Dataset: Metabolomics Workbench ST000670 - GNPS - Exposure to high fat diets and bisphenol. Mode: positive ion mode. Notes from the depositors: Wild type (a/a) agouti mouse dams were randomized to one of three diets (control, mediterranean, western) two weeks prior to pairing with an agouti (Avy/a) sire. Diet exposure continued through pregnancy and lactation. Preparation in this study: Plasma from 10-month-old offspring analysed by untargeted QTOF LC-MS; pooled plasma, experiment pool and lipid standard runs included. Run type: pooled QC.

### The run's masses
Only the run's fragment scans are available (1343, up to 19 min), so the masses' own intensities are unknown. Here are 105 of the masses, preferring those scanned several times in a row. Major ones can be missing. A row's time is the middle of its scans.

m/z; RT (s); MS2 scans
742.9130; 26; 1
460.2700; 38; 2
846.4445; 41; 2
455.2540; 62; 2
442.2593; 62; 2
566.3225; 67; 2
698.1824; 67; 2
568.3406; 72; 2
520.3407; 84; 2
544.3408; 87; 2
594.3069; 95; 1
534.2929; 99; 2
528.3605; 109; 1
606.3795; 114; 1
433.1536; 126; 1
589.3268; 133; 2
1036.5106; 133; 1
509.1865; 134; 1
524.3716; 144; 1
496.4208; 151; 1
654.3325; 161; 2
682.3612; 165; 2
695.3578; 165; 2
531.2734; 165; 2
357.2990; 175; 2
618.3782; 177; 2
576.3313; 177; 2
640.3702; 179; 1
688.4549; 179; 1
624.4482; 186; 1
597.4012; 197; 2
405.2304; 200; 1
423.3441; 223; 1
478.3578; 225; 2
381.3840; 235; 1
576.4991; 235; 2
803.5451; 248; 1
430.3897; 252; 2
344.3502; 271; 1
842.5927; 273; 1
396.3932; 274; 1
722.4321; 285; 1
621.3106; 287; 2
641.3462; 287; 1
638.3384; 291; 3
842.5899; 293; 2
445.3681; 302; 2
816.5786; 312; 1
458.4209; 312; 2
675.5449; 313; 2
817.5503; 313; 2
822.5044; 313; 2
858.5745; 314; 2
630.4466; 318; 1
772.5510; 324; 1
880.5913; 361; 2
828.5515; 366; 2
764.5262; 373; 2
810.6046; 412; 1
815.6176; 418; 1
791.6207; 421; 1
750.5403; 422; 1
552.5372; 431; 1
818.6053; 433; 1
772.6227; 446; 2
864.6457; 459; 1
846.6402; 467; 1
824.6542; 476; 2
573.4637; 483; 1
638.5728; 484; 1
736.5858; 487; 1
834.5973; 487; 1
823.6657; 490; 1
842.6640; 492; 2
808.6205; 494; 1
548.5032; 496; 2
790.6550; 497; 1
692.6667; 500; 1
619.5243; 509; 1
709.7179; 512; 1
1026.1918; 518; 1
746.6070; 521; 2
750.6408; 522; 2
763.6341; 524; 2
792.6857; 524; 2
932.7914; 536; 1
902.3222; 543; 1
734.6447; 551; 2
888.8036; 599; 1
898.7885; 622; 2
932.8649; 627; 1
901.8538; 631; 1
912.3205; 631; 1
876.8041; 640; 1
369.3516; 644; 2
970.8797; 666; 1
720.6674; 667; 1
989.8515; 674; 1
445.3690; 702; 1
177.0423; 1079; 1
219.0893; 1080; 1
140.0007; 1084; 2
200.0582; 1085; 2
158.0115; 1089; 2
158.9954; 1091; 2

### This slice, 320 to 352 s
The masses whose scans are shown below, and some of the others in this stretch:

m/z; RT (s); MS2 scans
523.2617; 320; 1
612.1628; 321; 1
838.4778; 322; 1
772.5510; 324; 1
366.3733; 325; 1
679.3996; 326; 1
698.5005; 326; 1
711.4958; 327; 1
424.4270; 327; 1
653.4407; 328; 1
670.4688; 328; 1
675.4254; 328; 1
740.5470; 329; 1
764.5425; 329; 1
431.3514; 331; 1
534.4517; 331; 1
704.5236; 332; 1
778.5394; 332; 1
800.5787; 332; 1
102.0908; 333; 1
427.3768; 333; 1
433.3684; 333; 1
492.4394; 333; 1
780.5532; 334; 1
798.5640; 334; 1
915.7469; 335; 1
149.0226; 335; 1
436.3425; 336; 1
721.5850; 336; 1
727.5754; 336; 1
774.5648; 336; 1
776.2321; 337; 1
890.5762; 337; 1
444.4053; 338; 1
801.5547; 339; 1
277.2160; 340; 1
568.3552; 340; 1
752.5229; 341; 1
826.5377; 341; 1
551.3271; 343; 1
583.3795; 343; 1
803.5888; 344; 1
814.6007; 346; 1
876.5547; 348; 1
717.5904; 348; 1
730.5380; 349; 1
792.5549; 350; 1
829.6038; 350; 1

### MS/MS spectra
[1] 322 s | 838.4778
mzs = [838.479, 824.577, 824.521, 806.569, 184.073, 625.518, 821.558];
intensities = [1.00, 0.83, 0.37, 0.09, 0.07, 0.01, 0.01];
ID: Best ion formula, uncertain: C48H69KN3O7+. This ion alone may not settle the call. Much of the strong signal is not assigned to this ion.

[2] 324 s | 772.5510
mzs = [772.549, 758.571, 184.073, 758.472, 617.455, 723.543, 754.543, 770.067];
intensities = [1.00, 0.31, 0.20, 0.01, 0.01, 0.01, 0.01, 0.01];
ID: Best ion formula, uncertain: C42H79NO9P+.

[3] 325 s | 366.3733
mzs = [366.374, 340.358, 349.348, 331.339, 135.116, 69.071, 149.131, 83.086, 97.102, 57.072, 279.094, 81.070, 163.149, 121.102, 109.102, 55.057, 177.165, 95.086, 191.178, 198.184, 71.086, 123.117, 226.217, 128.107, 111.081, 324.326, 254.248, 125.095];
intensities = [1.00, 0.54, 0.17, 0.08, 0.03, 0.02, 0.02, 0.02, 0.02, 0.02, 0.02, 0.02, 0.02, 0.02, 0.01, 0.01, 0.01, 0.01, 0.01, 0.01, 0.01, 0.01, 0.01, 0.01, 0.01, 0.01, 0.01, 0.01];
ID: Tentatively the lipid FA 24:1 amide (C24H47NO, [M+H]+). (p = 0.60).
Annotated peaks:
- m/z 366.374 precursor
- m/z 349.348 C24H45O+ (loss of NH3)
- m/z 340.358 C22H46NO+ (loss of C2H2)
- m/z 331.339 C24H43+ (loss of H2O + NH3)
- m/z 135.116 C10H15+

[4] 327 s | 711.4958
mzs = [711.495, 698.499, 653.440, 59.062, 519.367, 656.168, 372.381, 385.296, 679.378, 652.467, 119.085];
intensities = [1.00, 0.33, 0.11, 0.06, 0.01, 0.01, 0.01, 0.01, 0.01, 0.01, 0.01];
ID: Best ion formula, uncertain: C42H67N2O7+. This ion alone may not settle the call.

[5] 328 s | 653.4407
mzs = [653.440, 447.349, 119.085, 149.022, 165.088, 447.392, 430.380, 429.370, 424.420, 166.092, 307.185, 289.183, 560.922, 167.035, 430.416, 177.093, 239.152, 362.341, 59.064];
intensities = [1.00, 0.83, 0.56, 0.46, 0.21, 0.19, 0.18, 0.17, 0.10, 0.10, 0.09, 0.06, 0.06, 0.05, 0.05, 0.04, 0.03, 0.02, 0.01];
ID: Best ion formula, uncertain: C40H61O7+. This ion alone may not settle the call. (p = 0.85).
Annotated peaks:
- m/z 653.440 precursor
- m/z 447.349 C28H47O4+
- m/z 429.370 C29H49O2+
- m/z 167.035 C8H7O4+
- m/z 119.085 C9H11+

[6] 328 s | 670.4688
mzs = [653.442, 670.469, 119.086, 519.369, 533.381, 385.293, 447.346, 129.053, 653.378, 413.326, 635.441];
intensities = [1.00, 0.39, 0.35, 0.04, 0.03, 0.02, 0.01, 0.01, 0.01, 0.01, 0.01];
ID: Ion C40H64NO7+, likely [M+NH4]+ of C40H60O7; structure open. (p = 0.79).
Annotated peaks:
- m/z 670.469 precursor
- m/z 653.442 C40H61O7+ (loss of NH3)
- m/z 119.086 C9H11+

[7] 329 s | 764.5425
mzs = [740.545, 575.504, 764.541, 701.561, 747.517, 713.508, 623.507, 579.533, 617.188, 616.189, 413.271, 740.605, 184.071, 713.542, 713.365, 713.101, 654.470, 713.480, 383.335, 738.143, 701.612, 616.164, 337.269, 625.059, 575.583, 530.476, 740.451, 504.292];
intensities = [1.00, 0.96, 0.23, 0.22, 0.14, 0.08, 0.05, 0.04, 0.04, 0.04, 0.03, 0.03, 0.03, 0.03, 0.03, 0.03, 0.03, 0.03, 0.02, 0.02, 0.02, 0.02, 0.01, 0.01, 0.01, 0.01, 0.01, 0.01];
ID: Best ion formula, uncertain: C40H79NO10P+.

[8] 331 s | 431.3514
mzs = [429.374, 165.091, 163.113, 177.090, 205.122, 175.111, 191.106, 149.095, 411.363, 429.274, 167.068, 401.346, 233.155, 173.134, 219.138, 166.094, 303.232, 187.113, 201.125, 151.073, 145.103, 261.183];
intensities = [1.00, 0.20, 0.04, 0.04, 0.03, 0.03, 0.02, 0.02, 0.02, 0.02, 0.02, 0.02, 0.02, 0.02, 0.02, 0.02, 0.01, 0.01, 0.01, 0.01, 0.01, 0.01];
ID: Ion formula C28H47O3+; adduct and structure open. May be an in-source fragment. Much of the strong signal is not assigned to this ion.

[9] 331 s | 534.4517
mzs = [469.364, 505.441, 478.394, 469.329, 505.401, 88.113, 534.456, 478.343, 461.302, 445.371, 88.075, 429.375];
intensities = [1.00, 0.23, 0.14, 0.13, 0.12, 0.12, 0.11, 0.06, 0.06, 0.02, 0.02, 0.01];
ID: Best ion formula, uncertain: C33H60NO4+. This scan alone may not settle the call. Much of the strong signal is not assigned to this ion.

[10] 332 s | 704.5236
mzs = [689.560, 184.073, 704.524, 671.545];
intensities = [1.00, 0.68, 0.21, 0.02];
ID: Ion formula C38H75NO8P+; adduct and structure open. Much of the strong signal is not assigned to this ion.

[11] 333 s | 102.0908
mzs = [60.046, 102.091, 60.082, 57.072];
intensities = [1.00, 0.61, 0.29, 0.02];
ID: Best ion formula, uncertain: C5H12NO+.

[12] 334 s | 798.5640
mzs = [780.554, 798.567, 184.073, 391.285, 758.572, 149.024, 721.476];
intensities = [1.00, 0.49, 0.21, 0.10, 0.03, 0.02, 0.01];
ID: Ion C44H81NO9P+, likely [M+H]+ of C44H80NO9P; structure open. (p = 0.91). Class: Glycerophospholipids.
Annotated peaks:
- m/z 798.567 precursor
- m/z 780.554 C44H79NO8P+ (loss of H2O)
- m/z 391.285 C24H39O4+
- m/z 184.073 C5H15NO4P+

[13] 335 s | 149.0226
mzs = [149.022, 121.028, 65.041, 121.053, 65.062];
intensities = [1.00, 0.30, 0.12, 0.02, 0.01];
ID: Best ion formula, uncertain: C8H5O3+. (p = 0.77).
Annotated peaks:
- m/z 149.022 precursor
- m/z 121.028 C7H5O2+ (loss of CO)

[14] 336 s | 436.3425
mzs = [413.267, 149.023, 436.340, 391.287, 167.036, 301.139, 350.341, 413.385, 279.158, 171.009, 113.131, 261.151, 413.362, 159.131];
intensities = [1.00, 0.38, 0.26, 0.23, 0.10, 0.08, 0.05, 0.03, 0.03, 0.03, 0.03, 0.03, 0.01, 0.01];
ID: Ion formula C26H46NO4+; adduct and structure open. This scan alone may not settle the call. Much of the strong signal is not assigned to this ion.

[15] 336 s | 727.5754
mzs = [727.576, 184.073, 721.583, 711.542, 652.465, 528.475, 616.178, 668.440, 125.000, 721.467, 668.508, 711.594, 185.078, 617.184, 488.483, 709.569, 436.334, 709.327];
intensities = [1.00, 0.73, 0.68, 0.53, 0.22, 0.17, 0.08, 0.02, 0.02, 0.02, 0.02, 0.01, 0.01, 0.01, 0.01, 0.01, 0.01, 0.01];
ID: Ion C41H80N2O6P+, likely [M+H]+ of C41H79N2O6P; structure open. (p = 0.94). Class: Sphingolipids.
Annotated peaks:
- m/z 727.576 precursor
- m/z 711.542 C40H76N2O6P+ (loss of CH4)
- m/z 184.073 C5H15NO4P+

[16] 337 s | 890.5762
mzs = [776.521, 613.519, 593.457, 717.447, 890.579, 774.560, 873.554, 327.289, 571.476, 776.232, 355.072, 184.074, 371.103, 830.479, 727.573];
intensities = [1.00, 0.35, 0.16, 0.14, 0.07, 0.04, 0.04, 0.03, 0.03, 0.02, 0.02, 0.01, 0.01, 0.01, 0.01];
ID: Ion formula C46H85NO13P+; adduct and structure open. (p = 0.94). Class: Glycerophospholipids.
Annotated peaks:
- m/z 890.579 precursor
- m/z 873.554 C46H82O13P+ (loss of NH3)
- m/z 774.560 C42H81NO9P+ (loss of C4H4O4)
- m/z 613.519 C40H69O4+
- m/z 593.457 C32H66O7P+

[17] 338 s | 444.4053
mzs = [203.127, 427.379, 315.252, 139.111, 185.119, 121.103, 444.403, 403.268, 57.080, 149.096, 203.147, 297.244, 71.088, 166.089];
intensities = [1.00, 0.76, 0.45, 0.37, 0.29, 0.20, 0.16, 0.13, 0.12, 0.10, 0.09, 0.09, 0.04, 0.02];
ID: Ion formula C26H54NO4+; adduct and structure open. (p = 1.00). Class: Fatty Acyls.
Annotated peaks:
- m/z 444.403 precursor
- m/z 427.379 C26H51O4+ (loss of NH3)
- m/z 315.252 C18H35O4+ (loss of C8H19N)
- m/z 203.127 C10H19O4+
- m/z 185.119 C10H17O3+
- m/z 149.096 C10H13O+
- m/z 139.111 C9H15O+

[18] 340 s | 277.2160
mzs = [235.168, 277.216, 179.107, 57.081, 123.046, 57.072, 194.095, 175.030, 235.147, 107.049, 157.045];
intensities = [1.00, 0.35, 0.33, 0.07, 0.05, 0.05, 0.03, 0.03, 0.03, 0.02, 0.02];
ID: Ion C18H29O2+, likely [M+H]+ of C18H28O2; structure open. (p = 0.96).
Annotated peaks:
- m/z 277.216 precursor
- m/z 235.168 C15H23O2+ (loss of C3H6)
- m/z 179.107 C11H15O2+ (loss of C7H14)

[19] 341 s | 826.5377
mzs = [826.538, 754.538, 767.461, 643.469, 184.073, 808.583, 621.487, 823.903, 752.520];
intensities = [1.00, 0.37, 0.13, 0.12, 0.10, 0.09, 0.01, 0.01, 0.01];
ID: Ion C46H78NNaO8P+, likely [M+Na]+ of C46H78NO8P; structure open. (p = 0.92). Class: Glycerophospholipids.
Annotated peaks:
- m/z 826.538 precursor
- m/z 767.461 C43H69NaO8P+ (loss of C3H9N)

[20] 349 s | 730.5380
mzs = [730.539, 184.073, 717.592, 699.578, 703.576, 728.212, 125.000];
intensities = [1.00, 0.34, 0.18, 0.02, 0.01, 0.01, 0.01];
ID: PC 32:2, C40H76NO8P, [M+H]+; phosphatidylcholine by its class-specific fragments. Sum composition; the individual chains are not resolved.
Annotated peaks:
- m/z 730.539 precursor
- m/z 184.073 C5H15NO4P+

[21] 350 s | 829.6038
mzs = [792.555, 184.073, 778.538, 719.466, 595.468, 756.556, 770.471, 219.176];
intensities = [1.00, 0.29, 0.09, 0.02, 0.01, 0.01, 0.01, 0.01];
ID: Best ion formula, uncertain: C45H86N2O9P+. Much of the strong signal is not assigned to this ion.

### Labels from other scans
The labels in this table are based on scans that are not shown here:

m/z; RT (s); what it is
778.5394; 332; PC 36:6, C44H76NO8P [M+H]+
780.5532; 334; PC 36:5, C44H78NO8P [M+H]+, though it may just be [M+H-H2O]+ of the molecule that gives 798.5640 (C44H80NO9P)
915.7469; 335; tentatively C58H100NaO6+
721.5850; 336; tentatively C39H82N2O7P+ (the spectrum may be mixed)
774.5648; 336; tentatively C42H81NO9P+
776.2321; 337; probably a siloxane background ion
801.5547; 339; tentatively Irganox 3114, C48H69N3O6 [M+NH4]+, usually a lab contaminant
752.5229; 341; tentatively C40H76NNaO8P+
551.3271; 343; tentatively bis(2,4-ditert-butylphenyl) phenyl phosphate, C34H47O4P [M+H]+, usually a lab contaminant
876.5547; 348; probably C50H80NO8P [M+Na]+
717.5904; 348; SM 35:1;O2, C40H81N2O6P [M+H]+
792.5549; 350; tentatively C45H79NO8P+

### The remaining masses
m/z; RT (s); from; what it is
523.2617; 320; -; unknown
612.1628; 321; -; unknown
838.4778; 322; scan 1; tentatively C48H69KN3O7+ (the spectrum may be mixed)
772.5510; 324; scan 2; tentatively C42H79NO9P+
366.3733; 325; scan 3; tentatively FA 24:1 amide, C24H47NO [M+H]+, usually a lab contaminant
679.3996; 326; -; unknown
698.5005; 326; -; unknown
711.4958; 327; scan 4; tentatively C42H67N2O7+
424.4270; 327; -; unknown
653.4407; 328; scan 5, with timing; probably [M+H]+ of the molecule that gives 670.4688 (C40H60O7)
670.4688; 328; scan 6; probably C40H60O7 [M+NH4]+
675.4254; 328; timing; probably [M+Na]+ of the molecule that gives 670.4688 (C40H60O7)
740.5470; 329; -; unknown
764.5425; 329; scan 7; tentatively C40H79NO10P+
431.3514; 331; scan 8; probably C28H47O3+ (the spectrum may be mixed)
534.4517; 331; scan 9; tentatively C33H60NO4+ (the spectrum may be mixed)
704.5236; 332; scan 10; probably C38H75NO8P+ (the spectrum may be mixed)
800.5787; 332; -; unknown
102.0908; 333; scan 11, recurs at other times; tentatively C5H12NO+ (perhaps background, or a peak's tail)
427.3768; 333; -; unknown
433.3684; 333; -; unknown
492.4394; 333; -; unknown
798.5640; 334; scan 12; probably C44H80NO9P [M+H]+
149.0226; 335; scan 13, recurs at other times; tentatively C8H5O3+ (perhaps background, or a peak's tail)
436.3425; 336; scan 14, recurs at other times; probably C26H46NO4+ (the spectrum may be mixed) (perhaps background, or a peak's tail)
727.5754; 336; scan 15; probably C41H79N2O6P [M+H]+
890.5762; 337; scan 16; C46H85NO13P+
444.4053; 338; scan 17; C26H54NO4+
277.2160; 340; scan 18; probably C18H28O2 [M+H]+
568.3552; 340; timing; probably [M+NH4]+ of the molecule that gives 551.3271 (tentatively bis(2,4-ditert-butylphenyl) phenyl phosphate), usually a lab contaminant
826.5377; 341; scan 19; probably C46H78NO8P [M+Na]+
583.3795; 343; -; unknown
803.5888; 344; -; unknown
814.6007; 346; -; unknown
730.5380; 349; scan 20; PC 32:2, C40H76NO8P [M+H]+
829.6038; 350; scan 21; tentatively C45H86N2O9P+ (the spectrum may be mixed)

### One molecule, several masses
- At 328 s, 3 masses probably come from one molecule, C40H60O7: 670.4688 [M+NH4]+, 653.4407 [M+H]+ and 675.4254 [M+Na]+.
- At 343 s, 2 masses probably come from one molecule, tentatively bis(2,4-ditert-butylphenyl) phenyl phosphate (C34H47O4P), usually a lab contaminant: 551.3271 [M+H]+ and 568.3552 [M+NH4]+.